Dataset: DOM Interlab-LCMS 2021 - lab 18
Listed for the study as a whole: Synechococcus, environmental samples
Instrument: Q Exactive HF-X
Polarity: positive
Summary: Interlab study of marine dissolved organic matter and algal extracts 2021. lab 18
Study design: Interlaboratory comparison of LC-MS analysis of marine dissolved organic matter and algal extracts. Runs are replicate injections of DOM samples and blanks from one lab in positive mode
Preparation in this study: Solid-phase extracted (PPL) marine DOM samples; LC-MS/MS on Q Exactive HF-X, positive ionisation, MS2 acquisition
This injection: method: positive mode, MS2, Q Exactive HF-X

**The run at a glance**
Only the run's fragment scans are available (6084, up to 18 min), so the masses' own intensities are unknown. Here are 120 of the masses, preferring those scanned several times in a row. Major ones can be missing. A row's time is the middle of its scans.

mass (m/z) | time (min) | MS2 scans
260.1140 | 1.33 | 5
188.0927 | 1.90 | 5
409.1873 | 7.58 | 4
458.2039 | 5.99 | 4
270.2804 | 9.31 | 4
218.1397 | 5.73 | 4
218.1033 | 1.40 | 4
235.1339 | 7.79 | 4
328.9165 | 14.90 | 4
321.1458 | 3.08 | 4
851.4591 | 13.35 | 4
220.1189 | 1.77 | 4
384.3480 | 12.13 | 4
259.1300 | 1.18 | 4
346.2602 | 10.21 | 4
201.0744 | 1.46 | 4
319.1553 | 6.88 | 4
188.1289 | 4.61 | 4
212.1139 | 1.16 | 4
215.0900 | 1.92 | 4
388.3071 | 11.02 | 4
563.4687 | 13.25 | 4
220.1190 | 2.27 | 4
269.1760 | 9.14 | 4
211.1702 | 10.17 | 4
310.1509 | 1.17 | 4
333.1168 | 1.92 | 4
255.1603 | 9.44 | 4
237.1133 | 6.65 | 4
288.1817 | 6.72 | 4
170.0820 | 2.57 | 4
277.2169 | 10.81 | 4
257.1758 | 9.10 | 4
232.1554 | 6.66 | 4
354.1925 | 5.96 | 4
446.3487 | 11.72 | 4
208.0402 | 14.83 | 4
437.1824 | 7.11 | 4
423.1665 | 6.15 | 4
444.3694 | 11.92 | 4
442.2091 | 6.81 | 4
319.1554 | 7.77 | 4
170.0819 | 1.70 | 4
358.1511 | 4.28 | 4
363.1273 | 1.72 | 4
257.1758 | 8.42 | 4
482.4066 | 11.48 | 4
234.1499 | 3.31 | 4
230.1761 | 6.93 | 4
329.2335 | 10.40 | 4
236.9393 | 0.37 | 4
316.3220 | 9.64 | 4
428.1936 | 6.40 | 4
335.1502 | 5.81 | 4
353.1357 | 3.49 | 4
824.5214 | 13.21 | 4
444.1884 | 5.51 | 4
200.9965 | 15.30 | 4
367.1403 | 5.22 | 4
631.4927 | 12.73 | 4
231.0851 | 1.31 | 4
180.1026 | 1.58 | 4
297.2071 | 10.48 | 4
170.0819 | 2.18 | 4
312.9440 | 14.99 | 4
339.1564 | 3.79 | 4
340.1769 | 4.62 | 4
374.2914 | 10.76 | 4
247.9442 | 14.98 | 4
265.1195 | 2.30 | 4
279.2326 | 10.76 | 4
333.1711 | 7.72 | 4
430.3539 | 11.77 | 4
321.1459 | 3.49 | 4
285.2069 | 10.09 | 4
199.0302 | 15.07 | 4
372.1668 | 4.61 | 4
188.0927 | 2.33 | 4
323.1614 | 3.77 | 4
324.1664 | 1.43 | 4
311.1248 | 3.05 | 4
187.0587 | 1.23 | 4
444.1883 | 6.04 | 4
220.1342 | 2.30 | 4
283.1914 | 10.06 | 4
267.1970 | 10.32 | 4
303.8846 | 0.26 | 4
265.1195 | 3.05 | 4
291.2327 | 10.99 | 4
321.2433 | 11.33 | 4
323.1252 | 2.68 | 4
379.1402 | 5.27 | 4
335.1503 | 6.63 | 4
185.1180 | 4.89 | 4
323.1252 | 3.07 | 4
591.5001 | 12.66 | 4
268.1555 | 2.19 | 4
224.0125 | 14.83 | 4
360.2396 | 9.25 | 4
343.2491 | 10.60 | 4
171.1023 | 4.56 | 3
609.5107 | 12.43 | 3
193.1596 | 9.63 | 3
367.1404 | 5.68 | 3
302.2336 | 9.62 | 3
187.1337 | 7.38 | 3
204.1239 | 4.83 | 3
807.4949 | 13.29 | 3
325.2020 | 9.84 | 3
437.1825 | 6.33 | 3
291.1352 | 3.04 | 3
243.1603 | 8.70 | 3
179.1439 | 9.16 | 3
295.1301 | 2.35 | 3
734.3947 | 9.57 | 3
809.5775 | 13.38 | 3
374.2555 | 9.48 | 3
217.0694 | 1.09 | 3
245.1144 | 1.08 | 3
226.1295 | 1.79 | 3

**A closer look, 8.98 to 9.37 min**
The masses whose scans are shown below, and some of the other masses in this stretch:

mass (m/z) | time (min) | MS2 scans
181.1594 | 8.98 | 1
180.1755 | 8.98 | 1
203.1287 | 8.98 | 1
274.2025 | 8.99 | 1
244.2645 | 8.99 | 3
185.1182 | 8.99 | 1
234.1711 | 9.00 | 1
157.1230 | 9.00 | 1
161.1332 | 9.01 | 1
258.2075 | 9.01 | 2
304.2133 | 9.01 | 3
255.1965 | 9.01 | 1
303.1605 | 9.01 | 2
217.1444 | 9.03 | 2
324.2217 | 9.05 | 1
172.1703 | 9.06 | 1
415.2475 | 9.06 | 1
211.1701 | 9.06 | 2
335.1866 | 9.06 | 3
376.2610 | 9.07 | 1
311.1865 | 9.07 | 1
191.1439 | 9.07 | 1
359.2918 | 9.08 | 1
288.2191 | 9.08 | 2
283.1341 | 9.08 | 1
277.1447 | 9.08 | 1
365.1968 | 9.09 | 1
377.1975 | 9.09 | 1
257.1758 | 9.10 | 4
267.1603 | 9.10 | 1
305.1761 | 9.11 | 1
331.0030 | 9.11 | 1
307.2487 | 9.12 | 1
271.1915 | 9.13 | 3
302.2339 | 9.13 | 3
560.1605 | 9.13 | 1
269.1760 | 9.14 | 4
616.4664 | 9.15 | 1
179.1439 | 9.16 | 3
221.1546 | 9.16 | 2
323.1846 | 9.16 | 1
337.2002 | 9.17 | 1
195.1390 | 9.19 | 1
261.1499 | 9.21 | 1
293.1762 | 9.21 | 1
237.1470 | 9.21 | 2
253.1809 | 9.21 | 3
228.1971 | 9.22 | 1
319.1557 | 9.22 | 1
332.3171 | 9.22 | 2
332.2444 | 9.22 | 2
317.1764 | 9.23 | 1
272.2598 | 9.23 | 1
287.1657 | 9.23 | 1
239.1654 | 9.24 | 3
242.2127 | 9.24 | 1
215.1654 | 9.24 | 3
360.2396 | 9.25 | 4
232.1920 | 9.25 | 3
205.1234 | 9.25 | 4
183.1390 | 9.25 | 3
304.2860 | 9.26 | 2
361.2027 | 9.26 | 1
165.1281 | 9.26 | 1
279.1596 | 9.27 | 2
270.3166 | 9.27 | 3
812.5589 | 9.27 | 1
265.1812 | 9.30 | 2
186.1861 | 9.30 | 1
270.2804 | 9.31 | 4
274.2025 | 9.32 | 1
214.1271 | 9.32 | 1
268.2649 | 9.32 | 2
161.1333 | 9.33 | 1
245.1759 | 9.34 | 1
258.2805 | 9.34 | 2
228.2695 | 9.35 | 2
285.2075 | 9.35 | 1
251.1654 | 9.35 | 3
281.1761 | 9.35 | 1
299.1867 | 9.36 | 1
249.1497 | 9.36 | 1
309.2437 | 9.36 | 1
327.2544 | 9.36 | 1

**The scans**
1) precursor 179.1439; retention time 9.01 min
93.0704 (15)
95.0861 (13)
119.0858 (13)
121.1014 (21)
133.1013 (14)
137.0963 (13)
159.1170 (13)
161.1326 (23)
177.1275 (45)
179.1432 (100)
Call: Ion formula C12H19O+; adduct and structure open. (p = 1.00).
Peak assignments: 179.1432 precursor; 161.1326 C12H17+ (loss of H2O); 137.0963 C9H13O+ (loss of C3H6); 133.1013 C10H13+ (loss of C2H6O); 121.1014 C9H13+ (loss of C3H6O); 119.0858 C9H11+ (loss of C3H8O); 95.0861 C7H11+ (loss of C5H8O); 93.0704 C7H9+ (loss of C5H10O)

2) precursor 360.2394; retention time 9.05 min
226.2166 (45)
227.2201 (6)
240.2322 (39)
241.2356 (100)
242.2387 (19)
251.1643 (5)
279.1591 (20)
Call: Ion formula C18H34NO6+; adduct and structure open.

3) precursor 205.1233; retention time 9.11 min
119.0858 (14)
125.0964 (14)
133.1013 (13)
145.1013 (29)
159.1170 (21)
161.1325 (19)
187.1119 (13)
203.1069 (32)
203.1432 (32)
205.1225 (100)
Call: Ion formula C13H17O2+; adduct and structure open. (p = 0.99).
Peak assignments: 205.1225 precursor; 187.1119 C13H15O+ (loss of H2O); 161.1325 C12H17+ (loss of CO2); 159.1170 C12H15+ (loss of CH2O2); 145.1013 C11H13+ (loss of C2H4O2); 133.1013 C10H13+ (loss of C3H4O2); 125.0964 C8H13O+ (loss of C5H4O); 119.0858 C9H11+ (loss of C4H6O2)

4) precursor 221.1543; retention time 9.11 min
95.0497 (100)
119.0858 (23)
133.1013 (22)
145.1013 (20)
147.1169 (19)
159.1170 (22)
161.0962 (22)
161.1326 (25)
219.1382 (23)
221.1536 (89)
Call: Ion formula C14H21O2+; adduct and structure open. (p = 1.00).
Peak assignments: 221.1536 precursor; 161.1326 C12H17+ (loss of C2H4O2); 161.0962 C11H13O+ (loss of C3H8O); 159.1170 C12H15+ (loss of C2H6O2); 147.1169 C11H15+ (loss of C3H6O2); 145.1013 C11H13+ (loss of C3H8O2); 133.1013 C10H13+ (loss of C4H8O2); 119.0858 C9H11+ (loss of C5H10O2); 95.0497 C6H7O+ (loss of C8H14O)

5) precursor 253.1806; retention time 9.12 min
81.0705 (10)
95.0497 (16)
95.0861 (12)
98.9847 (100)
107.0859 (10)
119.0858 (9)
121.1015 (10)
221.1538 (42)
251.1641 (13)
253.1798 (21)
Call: Likely formula C15H24O3 ([M+H]+, ion C15H25O3+).

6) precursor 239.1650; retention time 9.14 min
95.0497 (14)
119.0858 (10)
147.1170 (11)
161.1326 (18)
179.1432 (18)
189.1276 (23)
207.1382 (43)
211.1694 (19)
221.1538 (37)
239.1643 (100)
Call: Ion formula C14H23O3+; adduct and structure open. (p = 1.00).
Peak assignments: 239.1643 precursor; 221.1538 C14H21O2+ (loss of H2O); 211.1694 C13H23O2+ (loss of CO); 207.1382 C13H19O2+ (loss of CH4O); 189.1276 C13H17O+; 179.1432 C12H19O+ (loss of C2H4O2); 161.1326 C12H17+ (loss of C2H6O3); 147.1170 C11H15+ (loss of C3H8O3); 119.0858 C9H11+ (loss of C5H12O3); 95.0497 C6H7O+ (loss of C8H16O2)

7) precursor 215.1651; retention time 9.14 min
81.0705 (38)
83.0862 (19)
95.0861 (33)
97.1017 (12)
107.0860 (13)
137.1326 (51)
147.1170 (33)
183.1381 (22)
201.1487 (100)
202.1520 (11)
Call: Likely formula C12H22O3 ([M+H]+, ion C12H23O3+). (p = 0.98).
Peak assignments: 201.1487 C11H21O3+ (loss of CH2); 183.1381 C11H19O2+ (loss of CH4O); 147.1170 C11H15+; 137.1326 C10H17+ (loss of C2H6O3); 107.0860 C8H11+; 97.1017 C7H13+ (loss of C5H10O3); 95.0861 C7H11+ (loss of C5H12O3); 83.0862 C6H11+ (loss of C6H12O3); 81.0705 C6H9+ (loss of C6H14O3)

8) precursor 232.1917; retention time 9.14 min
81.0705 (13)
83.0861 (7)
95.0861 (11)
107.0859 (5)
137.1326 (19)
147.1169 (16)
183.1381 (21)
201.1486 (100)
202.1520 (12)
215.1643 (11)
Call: Comes out with scan 7, and the two masses fit one molecule, C12H22O3, as [M+H]+ there and [M+NH4]+ here. So this ion is probably C12H26NO3+.
Peak assignments: 215.1643 C12H23O3+ (loss of NH3); 201.1486 C11H21O3+ (loss of CH5N); 183.1381 C11H19O2+; 147.1169 C11H15+; 137.1326 C10H17+; 107.0859 C8H11+; 95.0861 C7H11+; 83.0861 C6H11+ (loss of C6H15NO3); 81.0705 C6H9+

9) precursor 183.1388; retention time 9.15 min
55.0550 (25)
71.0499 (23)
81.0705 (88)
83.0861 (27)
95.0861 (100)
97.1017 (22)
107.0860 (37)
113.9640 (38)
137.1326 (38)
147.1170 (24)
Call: Ion formula C11H19O2+; adduct and structure open. Possibly formed in the source. (p = 1.00).
Peak assignments: 147.1170 C11H15+ (loss of 2 H2O); 137.1326 C10H17+ (loss of CH2O2); 107.0860 C8H11+ (loss of C3H8O2); 97.1017 C7H13+ (loss of C4H6O2); 95.0861 C7H11+ (loss of C4H8O2); 83.0861 C6H11+ (loss of C5H8O2); 81.0705 C6H9+ (loss of C5H10O2); 71.0499 C4H7O+ (loss of C7H12O); 55.0550 C4H7+ (loss of C7H12O2)

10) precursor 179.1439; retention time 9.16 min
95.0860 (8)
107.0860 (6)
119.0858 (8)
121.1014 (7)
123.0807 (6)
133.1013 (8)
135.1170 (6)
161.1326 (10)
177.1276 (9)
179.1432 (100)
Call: Ion formula C12H19O+; adduct and structure open. (p = 1.00).
Peak assignments: 179.1432 precursor; 161.1326 C12H17+ (loss of H2O); 135.1170 C10H15+ (loss of C2H4O); 133.1013 C10H13+ (loss of C2H6O); 123.0807 C8H11O+ (loss of C4H8); 121.1014 C9H13+ (loss of C3H6O); 119.0858 C9H11+ (loss of C3H8O); 107.0860 C8H11+ (loss of C4H8O); 95.0860 C7H11+ (loss of C5H8O)

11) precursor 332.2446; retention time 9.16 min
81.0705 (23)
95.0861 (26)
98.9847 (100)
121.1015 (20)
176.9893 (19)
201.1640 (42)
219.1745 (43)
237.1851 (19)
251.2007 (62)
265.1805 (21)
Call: Likely formula C17H30O5 ([M+NH4]+, ion C17H34NO5+). (p = 0.84).
Peak assignments: 265.1805 C16H25O3+; 251.2007 C16H27O2+; 237.1851 C15H25O2+; 219.1745 C15H23O+; 201.1640 C15H21+; 121.1015 C9H13+; 95.0861 C7H11+; 81.0705 C6H9+

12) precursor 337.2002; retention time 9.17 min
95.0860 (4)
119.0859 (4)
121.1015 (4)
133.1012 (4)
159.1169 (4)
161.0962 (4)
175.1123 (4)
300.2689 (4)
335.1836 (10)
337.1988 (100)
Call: Elutes with scan 11, and together they fit one molecule, C17H30O5, as [M+NH4]+ there and [M+Na]+ here. The ion is then C17H30NaO5+.
Peak assignments: 337.1988 precursor; 175.1123 C12H15O+; 161.0962 C11H13O+; 159.1169 C12H15+; 133.1012 C10H13+; 121.1015 C9H13+; 119.0859 C9H11+; 95.0860 C7H11+

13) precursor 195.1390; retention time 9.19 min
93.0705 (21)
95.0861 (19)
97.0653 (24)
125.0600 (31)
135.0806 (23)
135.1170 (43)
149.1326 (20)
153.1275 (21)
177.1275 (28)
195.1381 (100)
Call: Ion formula C12H19O2+; adduct and structure open. (p = 1.00).
Peak assignments: 195.1381 precursor; 177.1275 C12H17O+ (loss of H2O); 153.1275 C10H17O+ (loss of C2H2O); 149.1326 C11H17+ (loss of CH2O2); 135.1170 C10H15+ (loss of C2H4O2); 135.0806 C9H11O+ (loss of C3H8O); 125.0600 C7H9O2+ (loss of C5H10); 97.0653 C6H9O+ (loss of C6H10O); 95.0861 C7H11+ (loss of C5H8O2); 93.0705 C7H9+ (loss of C5H10O2)

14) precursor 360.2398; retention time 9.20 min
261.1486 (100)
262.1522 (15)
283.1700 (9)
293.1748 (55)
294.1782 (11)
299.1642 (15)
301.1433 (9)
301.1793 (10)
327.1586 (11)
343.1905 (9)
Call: Likely formula C18H30O6 ([M+NH4]+, ion C18H34NO6+). (p = 0.99).
Peak assignments: 293.1748 C17H25O4+; 261.1486 C16H21O3+

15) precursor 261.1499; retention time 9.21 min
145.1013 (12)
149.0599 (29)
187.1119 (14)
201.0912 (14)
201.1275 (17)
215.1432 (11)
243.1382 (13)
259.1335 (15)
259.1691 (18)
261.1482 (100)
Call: Ion formula C16H21O3+; adduct and structure open. (p = 1.00).
Peak assignments: 261.1482 precursor; 243.1382 C16H19O2+ (loss of H2O); 215.1432 C15H19O+ (loss of CH2O2); 201.1275 C14H17O+ (loss of C2H4O2); 201.0912 C13H13O2+ (loss of C3H8O); 187.1119 C13H15O+ (loss of C3H6O2); 149.0599 C9H9O2+ (loss of C7H12O); 145.1013 C11H13+ (loss of C5H8O3)

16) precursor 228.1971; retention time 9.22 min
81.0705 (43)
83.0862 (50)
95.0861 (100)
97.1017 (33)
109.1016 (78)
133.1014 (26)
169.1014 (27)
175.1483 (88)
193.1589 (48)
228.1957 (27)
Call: Ion formula C13H26NO2+; adduct and structure open. (p = 1.00). Likely class: Fatty Acyls.
Peak assignments: 228.1957 precursor; 193.1589 C13H21O+ (loss of H2O + NH3); 175.1483 C13H19+ (loss of 2 H2O + NH3); 133.1014 C10H13+; 109.1016 C8H13+ (loss of C5H13NO2); 97.1017 C7H13+ (loss of C6H13NO2); 95.0861 C7H11+ (loss of C6H15NO2); 83.0862 C6H11+ (loss of C7H15NO2); 81.0705 C6H9+ (loss of C7H17NO2)

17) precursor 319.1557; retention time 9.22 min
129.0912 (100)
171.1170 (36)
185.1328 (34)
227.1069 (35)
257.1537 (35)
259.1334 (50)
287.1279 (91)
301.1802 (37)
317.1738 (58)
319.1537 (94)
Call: Tentative composition C18H23O5+. This spectrum alone may not be enough to confirm it. (p = 0.66).
Peak assignments: 319.1537 precursor; 287.1279 C17H19O4+ (loss of CH4O); 259.1334 C16H19O3+ (loss of C2H4O2); 257.1537 C17H21O2+ (loss of CH2O3); 227.1069 C15H15O2+ (loss of C3H8O3); 185.1328 C14H17+ (loss of C4H6O5); 171.1170 C13H15+ (loss of C5H8O5); 129.0912 C7H13O2+ (loss of C11H10O3)

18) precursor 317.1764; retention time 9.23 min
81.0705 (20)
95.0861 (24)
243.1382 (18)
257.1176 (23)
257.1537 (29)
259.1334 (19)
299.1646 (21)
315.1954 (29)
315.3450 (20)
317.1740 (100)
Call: Ion formula C19H25O4+; adduct and structure open. (p = 0.98).
Peak assignments: 317.1740 precursor; 299.1646 C19H23O3+ (loss of H2O); 259.1334 C16H19O3+ (loss of C3H6O); 257.1537 C17H21O2+ (loss of C2H4O2); 257.1176 C16H17O3+ (loss of C3H8O); 243.1382 C16H19O2+ (loss of C3H6O2); 95.0861 C7H11+; 81.0705 C6H9+

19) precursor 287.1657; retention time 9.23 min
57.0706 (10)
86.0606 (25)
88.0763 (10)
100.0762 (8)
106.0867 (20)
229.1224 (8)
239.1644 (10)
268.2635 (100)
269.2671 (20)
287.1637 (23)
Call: Tentative composition C18H23O3+. Possibly formed in the source. Much of the strong signal is not assigned to this ion.

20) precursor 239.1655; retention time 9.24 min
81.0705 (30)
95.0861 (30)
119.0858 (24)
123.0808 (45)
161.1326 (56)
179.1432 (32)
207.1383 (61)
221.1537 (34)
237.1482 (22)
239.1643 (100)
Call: Ion formula C14H23O3+; adduct and structure open. (p = 1.00).
Peak assignments: 239.1643 precursor; 221.1537 C14H21O2+ (loss of H2O); 207.1383 C13H19O2+ (loss of CH4O); 179.1432 C12H19O+ (loss of C2H4O2); 161.1326 C12H17+ (loss of C2H6O3); 123.0808 C8H11O+ (loss of C6H12O2); 119.0858 C9H11+ (loss of C5H12O3); 95.0861 C7H11+ (loss of C7H12O3); 81.0705 C6H9+ (loss of C8H14O3)

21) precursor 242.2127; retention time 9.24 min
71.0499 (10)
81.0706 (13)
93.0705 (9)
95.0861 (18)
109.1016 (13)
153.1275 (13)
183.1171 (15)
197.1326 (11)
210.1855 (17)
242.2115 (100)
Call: Ion formula C14H28NO2+; adduct and structure open. (p = 1.00).
Peak assignments: 242.2115 precursor; 210.1855 C13H24NO+ (loss of CH4O); 153.1275 C10H17O+ (loss of C4H11NO); 109.1016 C8H13+ (loss of C6H15NO2); 95.0861 C7H11+ (loss of C7H17NO2); 93.0705 C7H9+; 81.0706 C6H9+ (loss of C8H19NO2); 71.0499 C4H7O+ (loss of C10H21NO)

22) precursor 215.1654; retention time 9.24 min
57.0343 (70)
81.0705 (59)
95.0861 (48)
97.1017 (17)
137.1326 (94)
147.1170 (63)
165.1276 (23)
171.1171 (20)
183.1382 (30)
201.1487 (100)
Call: Likely formula C12H22O3 ([M+H]+, ion C12H23O3+). (p = 0.94).
Peak assignments: 201.1487 C11H21O3+ (loss of CH2); 183.1382 C11H19O2+ (loss of CH4O); 165.1276 C11H17O+; 147.1170 C11H15+; 137.1326 C10H17+ (loss of C2H6O3); 97.1017 C7H13+ (loss of C5H10O3); 95.0861 C7H11+ (loss of C5H12O3); 81.0705 C6H9+ (loss of C6H14O3); 57.0343 C3H5O+ (loss of C9H18O2)

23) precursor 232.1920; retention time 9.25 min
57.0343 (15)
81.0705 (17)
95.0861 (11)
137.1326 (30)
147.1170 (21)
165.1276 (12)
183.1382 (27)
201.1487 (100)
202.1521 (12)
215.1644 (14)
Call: Appears at about the same time as scan 7, and the two masses fit one molecule, C12H22O3, as [M+H]+ there and [M+NH4]+ here. The ion is then C12H26NO3+.
Ranked candidates for C12H22O3 [M+NH4]+: Methyl 10-oxoundecanoate, COC(=O)CCCCCCCCC(C)=O (0.12); none of these (0.88)
Peak assignments: 215.1644 C12H23O3+ (loss of NH3); 201.1487 C11H21O3+ (loss of CH5N); 183.1382 C11H19O2+; 165.1276 C11H17O+; 147.1170 C11H15+; 137.1326 C10H17+; 95.0861 C7H11+; 81.0705 C6H9+; 57.0343 C3H5O+ (loss of C9H21NO2)

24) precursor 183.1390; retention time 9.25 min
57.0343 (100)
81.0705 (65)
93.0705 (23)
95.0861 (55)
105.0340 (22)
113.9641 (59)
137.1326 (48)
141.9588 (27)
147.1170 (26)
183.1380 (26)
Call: Ion formula C11H19O2+; adduct and structure open. Possibly formed in the source. (p = 1.00).
Peak assignments: 183.1380 precursor; 147.1170 C11H15+ (loss of 2 H2O); 137.1326 C10H17+ (loss of CH2O2); 95.0861 C7H11+ (loss of C4H8O2); 93.0705 C7H9+ (loss of C4H10O2); 81.0705 C6H9+ (loss of C5H10O2); 57.0343 C3H5O+ (loss of C8H14O)

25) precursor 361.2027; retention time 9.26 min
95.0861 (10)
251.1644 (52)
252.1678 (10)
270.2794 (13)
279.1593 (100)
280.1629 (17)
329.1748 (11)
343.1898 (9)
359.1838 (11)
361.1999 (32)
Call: Ion formula C21H29O5+; adduct and structure open. (p = 0.98).
Peak assignments: 361.1999 precursor; 343.1898 C21H27O4+ (loss of H2O); 329.1748 C20H25O4+ (loss of CH4O); 279.1593 C16H23O4+ (loss of C5H6O); 251.1644 C15H23O3+ (loss of C6H6O2); 95.0861 C7H11+

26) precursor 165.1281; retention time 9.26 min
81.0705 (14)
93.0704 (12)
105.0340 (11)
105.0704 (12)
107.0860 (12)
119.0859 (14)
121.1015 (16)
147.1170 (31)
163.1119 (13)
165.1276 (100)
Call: Ion formula C11H17O+; adduct and structure open. (p = 1.00). Likely class: Organooxygen compounds.
Peak assignments: 165.1276 precursor; 147.1170 C11H15+ (loss of H2O); 121.1015 C9H13+ (loss of C2H4O); 119.0859 C9H11+ (loss of C2H6O); 107.0860 C8H11+ (loss of C3H6O); 105.0704 C8H9+ (loss of C3H8O); 93.0704 C7H9+ (loss of C4H8O); 81.0705 C6H9+ (loss of C5H8O)

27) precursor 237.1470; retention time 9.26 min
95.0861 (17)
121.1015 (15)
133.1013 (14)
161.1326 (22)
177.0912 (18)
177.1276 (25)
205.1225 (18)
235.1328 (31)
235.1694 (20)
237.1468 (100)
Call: Tentative composition C12H22NaO3+. This spectrum alone may not be enough to confirm it. (p = 0.77).
Peak assignments: 237.1468 precursor; 177.1276 C12H17O+; 161.1326 C12H17+; 133.1013 C10H13+; 121.1015 C9H13+; 95.0861 C7H11+ (loss of C5H11NaO3)

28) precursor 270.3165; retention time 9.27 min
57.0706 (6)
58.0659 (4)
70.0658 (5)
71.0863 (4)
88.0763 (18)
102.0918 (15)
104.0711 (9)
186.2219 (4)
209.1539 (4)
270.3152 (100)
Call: Tentative composition C18H40N+.

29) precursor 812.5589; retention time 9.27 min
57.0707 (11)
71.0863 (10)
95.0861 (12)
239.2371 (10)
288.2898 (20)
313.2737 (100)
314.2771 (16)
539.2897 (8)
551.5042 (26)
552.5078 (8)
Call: sulfoquinovosyldiacylglycerol; SQDG 16:0_16:0; C41H78O12S; [M+NH4]+.
Peak assignments: 551.5042 C35H67O4+; 539.2897 C25H47O10S+; 313.2737 C19H37O3+; 288.2898 C17H38NO2+; 239.2371 C16H31O+; 95.0861 C7H11+; 71.0863 C5H11+; 57.0707 C4H9+

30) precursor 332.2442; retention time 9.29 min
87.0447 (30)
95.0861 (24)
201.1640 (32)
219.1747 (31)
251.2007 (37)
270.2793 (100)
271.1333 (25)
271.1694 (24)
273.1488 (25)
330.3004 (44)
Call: Tentative composition C17H34NO5+. A better scan would help confirm this.

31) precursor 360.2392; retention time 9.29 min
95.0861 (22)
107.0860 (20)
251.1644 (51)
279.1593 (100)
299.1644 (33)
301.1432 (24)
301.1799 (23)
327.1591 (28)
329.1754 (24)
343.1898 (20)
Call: Likely formula C18H30O6 ([M+NH4]+, ion C18H34NO6+). (p = 0.97).
Peak assignments: 279.1593 C16H23O4+; 251.1644 C15H23O3+; 107.0860 C8H11+; 95.0861 C7H11+

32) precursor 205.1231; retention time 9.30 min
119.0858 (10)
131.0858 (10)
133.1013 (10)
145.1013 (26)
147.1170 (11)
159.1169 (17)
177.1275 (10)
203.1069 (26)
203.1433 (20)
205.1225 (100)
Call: Ion formula C13H17O2+; adduct and structure open. (p = 0.99).
Peak assignments: 205.1225 precursor; 177.1275 C12H17O+ (loss of CO); 159.1169 C12H15+ (loss of CH2O2); 147.1170 C11H15+ (loss of C2H2O2); 145.1013 C11H13+ (loss of C2H4O2); 133.1013 C10H13+ (loss of C3H4O2); 131.0858 C10H11+ (loss of C3H6O2); 119.0858 C9H11+ (loss of C4H6O2)

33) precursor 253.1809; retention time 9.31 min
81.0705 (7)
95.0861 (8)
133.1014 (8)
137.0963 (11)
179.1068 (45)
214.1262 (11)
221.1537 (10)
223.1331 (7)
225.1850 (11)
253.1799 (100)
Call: Ion formula C15H25O3+; adduct and structure open. (p = 1.00).
Peak assignments: 253.1799 precursor; 225.1850 C14H25O2+ (loss of CO); 223.1331 C13H19O3+ (loss of C2H6); 221.1537 C14H21O2+ (loss of CH4O); 179.1068 C11H15O2+ (loss of C4H10O); 137.0963 C9H13O+ (loss of C6H12O2); 133.1014 C10H13+ (loss of C5H12O3); 95.0861 C7H11+ (loss of C8H14O3); 81.0705 C6H9+ (loss of C9H16O3)

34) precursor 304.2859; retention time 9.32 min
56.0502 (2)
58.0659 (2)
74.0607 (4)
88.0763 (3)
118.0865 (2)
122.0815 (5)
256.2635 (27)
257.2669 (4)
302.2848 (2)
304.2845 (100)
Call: Ion formula C17H38NO3+; adduct and structure open. (p = 0.98).
Peak assignments: 304.2845 precursor; 256.2635 C16H34NO+ (loss of CH4O2); 122.0815 C4H12NO3+ (loss of C13H26); 118.0865 C5H12NO2+ (loss of C12H26O); 88.0763 C4H10NO+; 74.0607 C3H8NO+; 58.0659 C3H8N+; 56.0502 C3H6N+

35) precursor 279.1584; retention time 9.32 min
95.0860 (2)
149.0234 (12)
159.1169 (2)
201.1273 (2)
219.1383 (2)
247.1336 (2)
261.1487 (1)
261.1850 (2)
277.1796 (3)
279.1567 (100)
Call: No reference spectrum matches. Candidate ion formulas, none certain: C10H24N4O3P+, score 0.39. Precursor loses H2O to 261.1487. By mass alone: 159.1169 C12H15+, 95.0860 C7H11+.

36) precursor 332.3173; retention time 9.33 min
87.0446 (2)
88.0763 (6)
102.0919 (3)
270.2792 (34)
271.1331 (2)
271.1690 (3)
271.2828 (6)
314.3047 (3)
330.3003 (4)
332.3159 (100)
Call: Ion formula C19H42NO3+; adduct and structure open. (p = 0.91).
Peak assignments: 332.3159 precursor; 270.2792 C17H36NO+ (loss of C2H6O2); 102.0919 C5H12NO+; 88.0763 C4H10NO+; 87.0446 C4H7O2+

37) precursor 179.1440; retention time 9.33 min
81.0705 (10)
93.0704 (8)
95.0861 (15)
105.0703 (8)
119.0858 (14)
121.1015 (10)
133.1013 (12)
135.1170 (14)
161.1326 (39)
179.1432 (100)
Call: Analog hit: 10-Hydroxydecanoic acid | O=C(O)CCCCCCCCCO | [M+H-2H2O]+ | delta +26.0157 | +C2H2. That gives C12H19O+. Suggests C2H2 more (two carbons and a double bond). The link is tentative.
Peak assignments: 179.1432 precursor; 161.1326 C12H17+ (loss of H2O); 135.1170 C10H15+ (loss of C2H4O); 133.1013 C10H13+ (loss of C2H6O); 121.1015 C9H13+ (loss of C3H6O); 119.0858 C9H11+ (loss of C3H8O); 105.0703 C8H9+ (loss of C4H10O); 95.0861 C7H11+ (loss of C5H8O); 93.0704 C7H9+ (loss of C5H10O); 81.0705 C6H9+ (loss of C6H10O)

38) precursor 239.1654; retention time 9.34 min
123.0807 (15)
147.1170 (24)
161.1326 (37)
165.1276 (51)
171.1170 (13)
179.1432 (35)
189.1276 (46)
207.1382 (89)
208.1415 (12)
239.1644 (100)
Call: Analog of Methyl jasmonate (CCC=CCC1C(=O)CCC1CC(=O)OC); mass difference +14.0157, +CH2. Formula C14H22O3, [M+H]+. Likely change: one more CH2 (methylated form or homolog). The formula is firmer than the structure.
Peak assignments: 239.1644 precursor; 207.1382 C13H19O2+ (loss of CH4O); 189.1276 C13H17O+; 179.1432 C12H19O+ (loss of C2H4O2); 165.1276 C11H17O+ (loss of C3H6O2); 161.1326 C12H17+ (loss of C2H6O3); 147.1170 C11H15+ (loss of C3H8O3); 123.0807 C8H11O+ (loss of C6H12O2)

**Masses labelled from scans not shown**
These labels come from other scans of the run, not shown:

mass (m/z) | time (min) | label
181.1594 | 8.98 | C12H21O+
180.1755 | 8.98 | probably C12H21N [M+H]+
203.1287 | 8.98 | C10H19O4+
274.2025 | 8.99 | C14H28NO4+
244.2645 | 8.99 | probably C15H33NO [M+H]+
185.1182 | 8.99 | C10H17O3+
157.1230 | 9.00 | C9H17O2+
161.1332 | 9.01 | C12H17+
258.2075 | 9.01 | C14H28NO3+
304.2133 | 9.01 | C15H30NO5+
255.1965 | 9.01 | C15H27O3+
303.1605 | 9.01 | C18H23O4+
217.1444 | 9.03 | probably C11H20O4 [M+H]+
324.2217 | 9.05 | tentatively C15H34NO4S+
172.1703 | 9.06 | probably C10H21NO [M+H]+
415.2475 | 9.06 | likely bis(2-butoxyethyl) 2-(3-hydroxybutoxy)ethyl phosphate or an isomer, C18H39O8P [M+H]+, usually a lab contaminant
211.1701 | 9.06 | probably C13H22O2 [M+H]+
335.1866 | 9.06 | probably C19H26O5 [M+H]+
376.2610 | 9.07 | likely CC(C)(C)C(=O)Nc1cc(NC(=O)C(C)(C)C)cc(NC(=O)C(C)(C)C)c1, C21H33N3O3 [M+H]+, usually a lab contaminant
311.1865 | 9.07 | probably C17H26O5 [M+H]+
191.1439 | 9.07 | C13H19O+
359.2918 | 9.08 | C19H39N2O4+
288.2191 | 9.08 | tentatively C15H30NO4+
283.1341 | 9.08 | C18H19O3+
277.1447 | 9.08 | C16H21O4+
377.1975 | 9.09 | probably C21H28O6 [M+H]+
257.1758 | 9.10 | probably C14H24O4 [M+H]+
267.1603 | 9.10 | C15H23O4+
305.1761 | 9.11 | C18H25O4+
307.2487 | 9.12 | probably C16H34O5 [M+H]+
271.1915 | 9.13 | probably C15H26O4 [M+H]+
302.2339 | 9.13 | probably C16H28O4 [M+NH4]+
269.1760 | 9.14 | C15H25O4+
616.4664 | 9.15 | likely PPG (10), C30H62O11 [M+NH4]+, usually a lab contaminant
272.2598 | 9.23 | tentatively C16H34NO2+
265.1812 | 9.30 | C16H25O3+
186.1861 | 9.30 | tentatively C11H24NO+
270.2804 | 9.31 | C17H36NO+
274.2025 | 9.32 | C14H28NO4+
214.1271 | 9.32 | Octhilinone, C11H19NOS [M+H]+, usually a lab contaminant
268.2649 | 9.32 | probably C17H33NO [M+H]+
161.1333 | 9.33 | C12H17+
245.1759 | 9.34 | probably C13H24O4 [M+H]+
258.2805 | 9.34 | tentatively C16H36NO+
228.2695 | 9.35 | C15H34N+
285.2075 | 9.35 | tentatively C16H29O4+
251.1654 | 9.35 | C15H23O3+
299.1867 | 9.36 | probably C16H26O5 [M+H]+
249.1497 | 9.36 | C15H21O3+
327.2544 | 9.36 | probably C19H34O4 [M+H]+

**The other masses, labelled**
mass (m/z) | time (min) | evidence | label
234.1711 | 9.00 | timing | probably [M+NH4]+ of the molecule that gives 217.1444 (C11H20O4)
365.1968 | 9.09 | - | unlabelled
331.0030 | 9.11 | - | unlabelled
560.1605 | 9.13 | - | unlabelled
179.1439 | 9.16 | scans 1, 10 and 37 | C12H19O+
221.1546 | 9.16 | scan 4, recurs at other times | C14H21O2+ (perhaps background, or a peak's tail)
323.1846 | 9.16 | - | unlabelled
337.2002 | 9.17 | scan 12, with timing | probably [M+Na]+ of the molecule that gives 332.2444 (C17H30O5)
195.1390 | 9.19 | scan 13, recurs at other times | C12H19O2+ (perhaps background, or a peak's tail)
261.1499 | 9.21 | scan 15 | C16H21O3+
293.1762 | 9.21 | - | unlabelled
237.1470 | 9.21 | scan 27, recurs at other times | tentatively C12H22NaO3+ (perhaps background, or a peak's tail)
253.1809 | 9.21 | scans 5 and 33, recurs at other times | probably C15H24O3 [M+H]+ (perhaps background, or a peak's tail)
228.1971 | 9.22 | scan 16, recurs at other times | C13H26NO2+ (perhaps background, or a peak's tail)
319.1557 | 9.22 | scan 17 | tentatively C18H23O5+
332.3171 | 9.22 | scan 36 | C19H42NO3+
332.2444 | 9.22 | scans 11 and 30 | probably C17H30O5 [M+NH4]+
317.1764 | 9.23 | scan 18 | C19H25O4+
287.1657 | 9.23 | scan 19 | tentatively C18H23O3+ (the spectrum may be mixed)
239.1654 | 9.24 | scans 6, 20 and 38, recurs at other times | probably C14H22O3 [M+H]+ (perhaps background, or a peak's tail)
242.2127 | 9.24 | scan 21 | C14H28NO2+
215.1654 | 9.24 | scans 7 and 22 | probably C12H22O3 [M+H]+
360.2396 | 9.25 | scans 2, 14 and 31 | probably C18H30O6 [M+NH4]+
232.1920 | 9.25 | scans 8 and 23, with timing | probably [M+NH4]+ of the molecule that gives 215.1654 (C12H22O3)
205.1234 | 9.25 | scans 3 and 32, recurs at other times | C13H17O2+ (perhaps background, or a peak's tail)
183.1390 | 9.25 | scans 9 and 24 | C11H19O2+
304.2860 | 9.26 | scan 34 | C17H38NO3+
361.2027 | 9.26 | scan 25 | C21H29O5+
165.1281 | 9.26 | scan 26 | C11H17O+
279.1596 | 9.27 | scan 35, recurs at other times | unlabelled (perhaps background, or a peak's tail)
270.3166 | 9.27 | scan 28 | tentatively C18H40N+
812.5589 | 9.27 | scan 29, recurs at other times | SQDG 16:0_16:0, C41H78O12S [M+NH4]+ (perhaps background, or a peak's tail)
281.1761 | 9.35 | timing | probably [M+H-H2O]+ of the molecule that gives 299.1867 (C16H26O5)
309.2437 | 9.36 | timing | probably [M+H-H2O]+ of the molecule that gives 327.2544 (C19H34O4)

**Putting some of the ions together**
- At 9.03 min, 2 masses probably come from one molecule, C11H20O4: 217.1444 [M+H]+ and 234.1711 [M+NH4]+.
- At 9.22 min, 2 masses probably come from one molecule, C17H30O5: 332.2444 [M+NH4]+ and 337.2002 [M+Na]+.
- At 9.24 min, 2 masses probably come from one molecule, C12H22O3: 215.1654 [M+H]+ and 232.1920 [M+NH4]+.
- At 9.36 min, 2 masses probably come from one molecule, C16H26O5: 299.1867 [M+H]+ and 281.1761 [M+H-H2O]+.
- At 9.36 min, 2 masses probably come from one molecule, C19H34O4: 327.2544 [M+H]+ and 309.2437 [M+H-H2O]+.